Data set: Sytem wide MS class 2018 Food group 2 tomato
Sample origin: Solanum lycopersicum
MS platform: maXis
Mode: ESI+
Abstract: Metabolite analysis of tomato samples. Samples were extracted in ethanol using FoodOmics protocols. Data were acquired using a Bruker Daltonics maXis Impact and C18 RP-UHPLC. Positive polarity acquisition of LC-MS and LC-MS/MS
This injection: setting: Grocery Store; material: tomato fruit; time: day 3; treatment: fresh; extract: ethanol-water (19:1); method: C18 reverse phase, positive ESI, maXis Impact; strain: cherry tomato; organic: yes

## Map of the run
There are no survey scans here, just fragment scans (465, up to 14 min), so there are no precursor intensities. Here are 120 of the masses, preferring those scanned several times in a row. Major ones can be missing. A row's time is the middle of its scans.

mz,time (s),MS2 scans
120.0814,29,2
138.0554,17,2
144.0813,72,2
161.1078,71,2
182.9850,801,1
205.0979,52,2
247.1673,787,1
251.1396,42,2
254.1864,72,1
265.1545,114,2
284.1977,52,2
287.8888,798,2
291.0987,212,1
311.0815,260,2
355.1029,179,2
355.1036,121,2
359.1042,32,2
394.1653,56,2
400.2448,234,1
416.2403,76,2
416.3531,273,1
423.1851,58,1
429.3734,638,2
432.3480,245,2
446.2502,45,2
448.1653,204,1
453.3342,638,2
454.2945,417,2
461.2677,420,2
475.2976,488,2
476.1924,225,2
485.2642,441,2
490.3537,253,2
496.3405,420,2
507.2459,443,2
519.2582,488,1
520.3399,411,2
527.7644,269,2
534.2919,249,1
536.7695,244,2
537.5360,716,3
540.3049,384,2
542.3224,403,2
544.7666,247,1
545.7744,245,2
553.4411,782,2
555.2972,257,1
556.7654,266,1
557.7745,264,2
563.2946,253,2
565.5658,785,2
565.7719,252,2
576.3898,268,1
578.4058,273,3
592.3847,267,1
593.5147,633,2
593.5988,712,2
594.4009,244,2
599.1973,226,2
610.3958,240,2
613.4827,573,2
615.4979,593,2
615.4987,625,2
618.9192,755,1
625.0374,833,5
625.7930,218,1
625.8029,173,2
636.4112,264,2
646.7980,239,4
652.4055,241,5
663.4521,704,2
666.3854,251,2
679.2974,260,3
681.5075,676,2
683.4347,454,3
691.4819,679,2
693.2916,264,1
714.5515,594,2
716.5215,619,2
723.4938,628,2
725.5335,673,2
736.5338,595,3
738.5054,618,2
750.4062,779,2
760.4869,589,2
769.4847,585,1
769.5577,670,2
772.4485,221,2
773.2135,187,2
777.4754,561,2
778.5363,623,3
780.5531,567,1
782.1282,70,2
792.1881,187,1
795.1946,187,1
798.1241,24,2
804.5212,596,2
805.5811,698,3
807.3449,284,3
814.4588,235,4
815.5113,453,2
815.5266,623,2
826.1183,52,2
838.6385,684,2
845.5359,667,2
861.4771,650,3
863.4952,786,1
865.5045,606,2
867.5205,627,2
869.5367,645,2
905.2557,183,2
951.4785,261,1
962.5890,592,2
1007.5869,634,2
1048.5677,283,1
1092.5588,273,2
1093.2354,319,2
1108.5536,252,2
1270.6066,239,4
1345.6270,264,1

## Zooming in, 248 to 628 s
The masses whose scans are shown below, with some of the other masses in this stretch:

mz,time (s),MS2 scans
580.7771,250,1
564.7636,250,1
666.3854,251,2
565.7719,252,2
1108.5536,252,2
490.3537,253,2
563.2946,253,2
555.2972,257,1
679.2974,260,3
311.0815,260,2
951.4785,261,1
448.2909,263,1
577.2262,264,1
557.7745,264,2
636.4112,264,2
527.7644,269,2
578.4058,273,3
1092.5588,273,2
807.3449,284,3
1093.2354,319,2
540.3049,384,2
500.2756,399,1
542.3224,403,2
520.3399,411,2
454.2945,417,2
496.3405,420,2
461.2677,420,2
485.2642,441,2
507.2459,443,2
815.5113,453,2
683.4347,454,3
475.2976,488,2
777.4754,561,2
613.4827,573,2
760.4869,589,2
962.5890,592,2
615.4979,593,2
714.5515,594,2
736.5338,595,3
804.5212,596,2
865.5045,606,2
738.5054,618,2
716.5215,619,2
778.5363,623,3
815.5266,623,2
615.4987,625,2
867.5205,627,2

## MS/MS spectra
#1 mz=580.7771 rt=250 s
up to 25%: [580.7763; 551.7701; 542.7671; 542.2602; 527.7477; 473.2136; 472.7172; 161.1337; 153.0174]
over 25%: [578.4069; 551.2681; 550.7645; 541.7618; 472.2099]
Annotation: Precursor loses CH2O to 550.7645. Small ions: 161.1337 C12H17+. No confident formula. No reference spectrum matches.

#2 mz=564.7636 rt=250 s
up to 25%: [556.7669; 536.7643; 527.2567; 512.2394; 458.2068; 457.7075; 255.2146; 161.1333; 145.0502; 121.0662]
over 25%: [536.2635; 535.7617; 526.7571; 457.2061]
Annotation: Small ions: 161.1333 C12H17+, 121.0662 C8H9O+. No confident formula. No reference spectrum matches.

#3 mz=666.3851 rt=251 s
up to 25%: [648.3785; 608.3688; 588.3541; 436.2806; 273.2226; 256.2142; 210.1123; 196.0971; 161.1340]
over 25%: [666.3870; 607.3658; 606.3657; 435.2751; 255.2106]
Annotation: Tentative composition C35H56NO11+.
Structure candidates for C35H55NO11 [M+H]+, most likely first:
- CC(=O)OC1CC(C(=O)O)CNC12OC1CC3C4CCC5CC(OC6OC(CO)C(O)C(O)C6O)CCC5(C)C4CCC3(C)C1C2C (in silico) (0.11)
- something else (0.89)
Peak formulas, by exact mass:
- m/z 161.1340 C12H17+
- m/z 196.0971 C10H14NO3+
- m/z 210.1123 C11H16NO3+
- m/z 255.2106 C19H27+
- m/z 273.2226 C19H29O+
- m/z 435.2751 C25H39O6+
- m/z 588.3541 C33H50NO8+ loss of C2H6O3
- m/z 606.3657 C33H52NO9+ loss of C2H4O2
- m/z 648.3785 C35H54NO10+ loss of H2O
- m/z 666.3870 precursor

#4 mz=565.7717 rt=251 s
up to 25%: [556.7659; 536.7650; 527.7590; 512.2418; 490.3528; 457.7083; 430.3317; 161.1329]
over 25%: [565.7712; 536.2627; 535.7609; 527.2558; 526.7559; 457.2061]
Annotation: Precursor loses CH2O to 535.7609. Small ions: 161.1329 C12H17+. No confident formula. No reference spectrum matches.

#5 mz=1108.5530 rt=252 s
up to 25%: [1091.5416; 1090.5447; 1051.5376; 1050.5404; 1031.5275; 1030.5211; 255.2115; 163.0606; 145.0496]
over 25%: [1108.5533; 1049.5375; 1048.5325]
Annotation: Tentatively CC(=O)OC1C(C)CNC2C(C)C3C(CC4C5CCC6CC(OC7OC(CO)C(OC8OC(CO)C(O)C(OC9OCC(O)C(O)C9O)C8OC8OC(CO)C(O)C(O)C8O)C(O)C7O)CCC6(C)C5CCC43C)OC21O or a related isomer (C52H85NO24, [M+H]+). Class: Steroids and steroid derivatives. A better scan would help confirm this.
Structure candidates for C52H85NO24 [M+H]+, most likely first:
- CC(=O)OC1C(C)CNC2C(C)C3C(CC4C5CCC6CC(OC7OC(CO)C(OC8OC(CO)C(O)C(OC9OCC(O)C(O)C9O)C8OC8OC(CO)C(O)C(O)C8O)C(O)C7O)CCC6(C)C5CCC43C)OC21O (0.14)
- CC(=O)OC1CC(CO)CNC12OC1CC3C4CCC5CC(OC6OC(CO)C(OC7OC(CO)C(O)C(OC8OCC(O)C(O)C8O)C7OC7OC(CO)C(O)C(O)C7O)C(O)C6O)CCC5(C)C4CCC3(C)C1C2C (in silico) (0.04)
- something else (0.82)
Peak formulas, by exact mass:
- m/z 145.0496 C6H9O4+
- m/z 163.0606 C6H11O5+
- m/z 255.2115 C19H27+
- m/z 1030.5211 C50H80NO21+ loss of C2H6O3
- m/z 1031.5275 C47H83O24+ loss of C5H3N
- m/z 1048.5325 C50H82NO22+ loss of C2H4O2
- m/z 1049.5375 C50H83NO22+•
- m/z 1051.5376 C50H83O23+ loss of C2H3NO
- m/z 1090.5447 C52H84NO23+ loss of H2O
- m/z 1108.5533 precursor

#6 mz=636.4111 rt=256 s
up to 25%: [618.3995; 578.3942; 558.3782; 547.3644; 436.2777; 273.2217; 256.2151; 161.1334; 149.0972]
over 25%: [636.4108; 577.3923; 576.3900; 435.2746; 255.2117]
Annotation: Ion C35H58NO9+, likely [M+H]+ of C35H57NO9; structure open. Class: Steroids and steroid derivatives.
Structure candidates for C35H57NO9 [M+H]+, most likely first:
- CC(=O)OC1CC(C)CNC12OC1CC3C4CCC5CC(OC6OC(CO)C(O)C(O)C6O)CCC5(C)C4CCC3(C)C1C2C (in silico) (0.19)
- something else (0.81)
Peak formulas, by exact mass:
- m/z 149.0972 C10H13O+
- m/z 161.1334 C12H17+
- m/z 255.2117 C19H27+
- m/z 273.2217 C19H29O+
- m/z 435.2746 C25H39O6+
- m/z 547.3644 C32H51O7+ loss of C3H7NO2
- m/z 576.3900 C33H54NO7+ loss of C2H4O2
- m/z 618.3995 C35H56NO8+ loss of H2O
- m/z 636.4108 precursor

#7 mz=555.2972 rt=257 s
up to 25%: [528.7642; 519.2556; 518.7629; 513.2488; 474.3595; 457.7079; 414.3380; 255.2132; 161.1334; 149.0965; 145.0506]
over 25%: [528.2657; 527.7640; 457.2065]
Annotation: Small ions: 161.1334 C12H17+. No confident formula. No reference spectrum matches.

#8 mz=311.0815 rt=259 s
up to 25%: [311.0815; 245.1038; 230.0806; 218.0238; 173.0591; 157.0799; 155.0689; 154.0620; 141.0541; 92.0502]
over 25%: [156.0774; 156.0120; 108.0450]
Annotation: [M+H]+ of C12H14N4O4S, probably Sulfadimethoxine, COc1cc(NS(=O)(=O)c2ccc(N)cc2)nc(OC)n1. Class: Benzene and substituted derivatives.
Structure candidates for C12H14N4O4S [M+H]+, most likely first:
- Sulfadimethoxine, COc1cc(NS(=O)(=O)c2ccc(N)cc2)nc(OC)n1 (0.79)
- sulphamoprine, COc1cc(OC)nc(NS(=O)(=O)c2ccc(N)cc2)n1 (0.09)
- Sulfadoxine, COc1ncnc(NS(=O)(=O)c2ccc(N)cc2)c1OC (0.05)
- something else (0.07)
Peak formulas, by exact mass:
- m/z 92.0502 C6H6N+ from *c1ccc(N)cc1
- m/z 108.0450 C6H6NO+
- m/z 154.0620 C6H8N3O2+ from *Nc1cc(OC)nc(OC)n1
- m/z 156.0120 C6H6NO2S+ from *S(=O)(=O)c1ccc(N)cc1
- m/z 156.0774 C6H10N3O2+ from *Nc1cc(OC)nc(OC)n1
- m/z 218.0238 C6H8N3O4S+ from *S(=O)(=O)Nc1cc(OC)nc(OC)n1
- m/z 245.1038 C12H13N4O2+ loss of H2O2S
- m/z 311.0815 precursor

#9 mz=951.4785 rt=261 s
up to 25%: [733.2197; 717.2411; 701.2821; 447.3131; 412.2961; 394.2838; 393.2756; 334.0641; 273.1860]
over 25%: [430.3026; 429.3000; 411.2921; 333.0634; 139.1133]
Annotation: Tentative composition C45H75O21+. Class: Steroids and steroid derivatives.
Structure candidates for C45H74O21 [M+H]+, most likely first:
- CC(CCC1(O)OC2CC3C4CCC5CC(OC6OC(CO)C(OC7OC(CO)C(O)C(O)C7O)C(O)C6O)C(O)CC5(C)C4CC(=O)C3(C)C2C1C)COC1OC(CO)C(O)C(O)C1O (0.20)
- something else (0.80)
Peak formulas, by exact mass:
- m/z 139.1133 C9H15O+
- m/z 273.1860 C18H25O2+
- m/z 333.0634 C16H13O8+
- m/z 411.2921 C27H39O3+
- m/z 429.3000 C27H41O4+
- m/z 447.3131 C27H43O5+

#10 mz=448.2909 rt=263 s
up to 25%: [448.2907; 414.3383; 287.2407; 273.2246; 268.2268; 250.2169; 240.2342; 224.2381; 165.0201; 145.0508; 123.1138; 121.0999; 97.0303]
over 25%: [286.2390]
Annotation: Precursor loses C6H10O5 to 286.2390. No confident formula. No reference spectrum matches.

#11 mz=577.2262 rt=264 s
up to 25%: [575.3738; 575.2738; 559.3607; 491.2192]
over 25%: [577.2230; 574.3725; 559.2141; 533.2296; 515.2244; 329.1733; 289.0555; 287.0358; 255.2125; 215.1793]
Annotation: Tentative composition C27H38NaO12+.
Peak formulas, by exact mass:
- m/z 255.2125 C19H27+
- m/z 329.1733 C18H26NaO4+
- m/z 515.2244 C26H36NaO9+ loss of CH2O3
- m/z 559.2141 C27H36NaO11+ loss of H2O
- m/z 577.2230 precursor

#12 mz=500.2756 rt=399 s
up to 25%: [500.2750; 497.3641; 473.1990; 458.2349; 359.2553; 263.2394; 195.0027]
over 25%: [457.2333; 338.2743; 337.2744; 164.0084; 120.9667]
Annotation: Lipid LPE 18:2 (C23H44NO7P, [M+Na]+); chains and positions are not fixed.
Peak formulas, by exact mass:
- m/z 164.0084 C2H8NNaO4P+
- m/z 195.0027 C3H9NaO6P+
- m/z 263.2394 C18H31O+
- m/z 359.2553 C21H36NaO3+ loss of C2H8NO4P
- m/z 457.2333 C21H39NaO7P+ loss of C2H5N
- m/z 500.2750 precursor

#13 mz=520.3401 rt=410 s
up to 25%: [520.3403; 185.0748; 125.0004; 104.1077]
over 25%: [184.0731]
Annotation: LPC 18:2, C26H50NO7P, [M+H]+; lysophosphatidylcholine by its class-specific fragments.
Peak formulas, by exact mass:
- m/z 104.1077 C5H14NO+
- m/z 125.0004 C2H6O4P+
- m/z 184.0731 C5H15NO4P+
- m/z 520.3403 precursor

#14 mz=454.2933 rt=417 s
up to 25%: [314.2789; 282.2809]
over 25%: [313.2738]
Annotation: Level 3: LPE 16:0 | C21H44NO7P | [M+H]+. The spectrum gives chain length, not branching or attachment site.
Peak formulas, by exact mass:
- m/z 282.2809 C18H36NO+ loss of C3H9O6P
- m/z 313.2738 C19H37O3+ loss of C2H8NO4P

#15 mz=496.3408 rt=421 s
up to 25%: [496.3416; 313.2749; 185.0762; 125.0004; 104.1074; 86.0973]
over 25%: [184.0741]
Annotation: lysophosphatidylcholine; LPC 16:0; C24H50NO7P; [M+H]+.
Peak formulas, by exact mass:
- m/z 86.0973 C5H12N+
- m/z 104.1074 C5H14NO+
- m/z 125.0004 C2H6O4P+
- m/z 184.0741 C5H15NO4P+
- m/z 313.2749 C19H37O3+ loss of C5H14NO4P
- m/z 496.3416 precursor

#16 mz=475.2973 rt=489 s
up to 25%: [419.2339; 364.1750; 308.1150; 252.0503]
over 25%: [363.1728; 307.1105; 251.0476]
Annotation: Ion C28H44O4P+, likely [M+H]+ of C28H43O4P; structure open. Class: Organic phosphoric acids and derivatives.
Peak formulas, by exact mass:
- m/z 251.0476 C12H12O4P+
- m/z 307.1105 C16H20O4P+ loss of C12H24
- m/z 363.1728 C20H28O4P+ loss of C8H16
- m/z 419.2339 C24H36O4P+ loss of C4H8

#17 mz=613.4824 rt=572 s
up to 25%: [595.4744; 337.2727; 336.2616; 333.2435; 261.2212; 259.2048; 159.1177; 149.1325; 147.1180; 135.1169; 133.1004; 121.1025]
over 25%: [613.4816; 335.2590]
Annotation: Ion C39H65O5+, likely [M+H]+ of C39H64O5; structure open. Class: Glycerolipids.
Peak formulas, by exact mass:
- m/z 121.1025 C9H13+
- m/z 135.1169 C10H15+
- m/z 147.1180 C11H15+
- m/z 149.1325 C11H17+
- m/z 159.1177 C12H15+
- m/z 259.2048 C18H27O+
- m/z 261.2212 C18H29O+
- m/z 333.2435 C21H33O3+
- m/z 335.2590 C21H35O3+
- m/z 337.2727 C21H37O3+
- m/z 595.4744 C39H63O4+ loss of H2O
- m/z 613.4816 precursor

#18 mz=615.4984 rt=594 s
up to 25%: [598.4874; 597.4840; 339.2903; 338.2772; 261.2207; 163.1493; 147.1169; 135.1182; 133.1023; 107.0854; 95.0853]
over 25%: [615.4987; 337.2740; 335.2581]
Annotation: Tentative composition C39H67O5+.
Peak formulas, by exact mass:
- m/z 95.0853 C7H11+
- m/z 107.0854 C8H11+
- m/z 133.1023 C10H13+
- m/z 135.1182 C10H15+
- m/z 147.1169 C11H15+
- m/z 163.1493 C12H19+
- m/z 261.2207 C18H29O+
- m/z 335.2581 C21H35O3+
- m/z 337.2740 C21H37O3+
- m/z 339.2903 C21H39O3+
- m/z 615.4987 precursor

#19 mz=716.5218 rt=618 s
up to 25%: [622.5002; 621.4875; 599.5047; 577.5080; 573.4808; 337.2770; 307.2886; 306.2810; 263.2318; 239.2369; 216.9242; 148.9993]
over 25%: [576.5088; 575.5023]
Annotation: [M+H]+ of PE 34:2, C39H74NO8P (rule-based lipid annotation).
Peak formulas, by exact mass:
- m/z 148.9993 C4H6O4P+
- m/z 239.2369 C16H31O+
- m/z 306.2810 C20H36NO+
- m/z 575.5023 C37H67O4+ loss of C2H8NO4P
- m/z 621.4875 C34H70O7P+ loss of C5H5NO
- m/z 622.5002 C37H69NO4P+ loss of C2H6O4

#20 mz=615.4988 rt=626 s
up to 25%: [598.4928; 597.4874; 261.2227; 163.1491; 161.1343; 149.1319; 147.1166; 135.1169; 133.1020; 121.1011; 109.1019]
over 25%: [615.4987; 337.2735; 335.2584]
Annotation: Tentative composition C39H67O5+.
Peak formulas, by exact mass:
- m/z 109.1019 C8H13+
- m/z 121.1011 C9H13+
- m/z 133.1020 C10H13+
- m/z 135.1169 C10H15+
- m/z 147.1166 C11H15+
- m/z 149.1319 C11H17+
- m/z 163.1491 C12H19+
- m/z 261.2227 C18H29O+
- m/z 335.2584 C21H35O3+
- m/z 337.2735 C21H37O3+
- m/z 597.4874 C39H65O4+ loss of H2O
- m/z 615.4987 precursor

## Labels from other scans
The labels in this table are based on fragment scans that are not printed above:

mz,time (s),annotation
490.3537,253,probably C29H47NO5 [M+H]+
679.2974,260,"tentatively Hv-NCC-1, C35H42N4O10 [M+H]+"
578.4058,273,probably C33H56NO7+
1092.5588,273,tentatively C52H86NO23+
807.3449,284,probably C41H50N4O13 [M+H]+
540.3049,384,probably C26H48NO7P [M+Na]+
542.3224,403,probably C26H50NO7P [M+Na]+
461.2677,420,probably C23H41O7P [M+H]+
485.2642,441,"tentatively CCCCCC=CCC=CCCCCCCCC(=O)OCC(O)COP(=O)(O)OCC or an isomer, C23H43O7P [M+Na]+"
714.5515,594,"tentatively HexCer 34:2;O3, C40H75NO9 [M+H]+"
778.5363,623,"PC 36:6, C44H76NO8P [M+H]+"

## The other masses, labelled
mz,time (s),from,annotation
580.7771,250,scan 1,unknown
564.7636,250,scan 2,unknown
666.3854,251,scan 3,tentatively C35H56NO11+
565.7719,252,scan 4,unknown
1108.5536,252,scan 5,"tentatively CC(=O)OC1C(C)CNC2C(C)C3C(CC4C5CCC6CC(OC7OC(CO)C(OC8OC(CO)C(O)C(OC9OCC(O)C(O)C9O)C8OC8OC(CO)C(O)C(O)C8O)C(O)C7O)CCC6(C)C5CCC43C)OC21O or an isomer, C52H85NO24 [M+H]+"
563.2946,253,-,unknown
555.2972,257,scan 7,unknown
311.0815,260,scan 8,"likely Sulfadimethoxine, C12H14N4O4S [M+H]+, often an added standard"
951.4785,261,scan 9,tentatively C45H75O21+
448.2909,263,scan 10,unknown
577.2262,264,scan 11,tentatively C27H38NaO12+
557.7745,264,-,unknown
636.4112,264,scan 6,probably C35H57NO9 [M+H]+
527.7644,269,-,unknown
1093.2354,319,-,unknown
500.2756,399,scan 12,"LPE 18:2, C23H44NO7P [M+Na]+"
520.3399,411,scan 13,"LPC 18:2, C26H50NO7P [M+H]+"
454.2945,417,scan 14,"LPE 16:0, C21H44NO7P [M+H]+"
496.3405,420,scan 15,"LPC 16:0, C24H50NO7P [M+H]+"
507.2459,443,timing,probably [M+2Na-H]+ of the molecule that gives 485.2642 (tentatively CCCCCC=CCC=CCCCCCCCC(=O)OCC(O)COP(=O)(O)OCC or an isomer)
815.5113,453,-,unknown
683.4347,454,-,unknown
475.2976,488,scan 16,probably C28H43O4P [M+H]+
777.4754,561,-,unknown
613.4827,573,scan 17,probably C39H64O5 [M+H]+
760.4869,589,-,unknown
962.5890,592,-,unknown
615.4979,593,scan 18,tentatively C39H67O5+
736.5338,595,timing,probably [M+Na]+ of the molecule that gives 714.5515 (tentatively HexCer 34:2;O3)
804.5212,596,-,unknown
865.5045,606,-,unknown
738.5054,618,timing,probably [M+Na]+ of the molecule that gives 716.5215 (PE 34:2)
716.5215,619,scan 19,"PE 34:2, C39H74NO8P [M+H]+"
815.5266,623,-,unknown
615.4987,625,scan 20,tentatively C39H67O5+
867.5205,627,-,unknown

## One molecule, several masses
- At 441 s, 2 masses probably come from one molecule, tentatively CCCCCC=CCC=CCCCCCCCC(=O)OCC(O)COP(=O)(O)OCC or an isomer (C23H43O7P): 485.2642 [M+Na]+ and 507.2459 [M+2Na-H]+.
- At 594 s, 2 masses probably come from one molecule, tentatively HexCer 34:2;O3 (C40H75NO9): 714.5515 [M+H]+ and 736.5338 [M+Na]+.
- At 619 s, 2 masses probably come from one molecule, PE 34:2 (C39H74NO8P): 716.5215 [M+H]+ and 738.5054 [M+Na]+.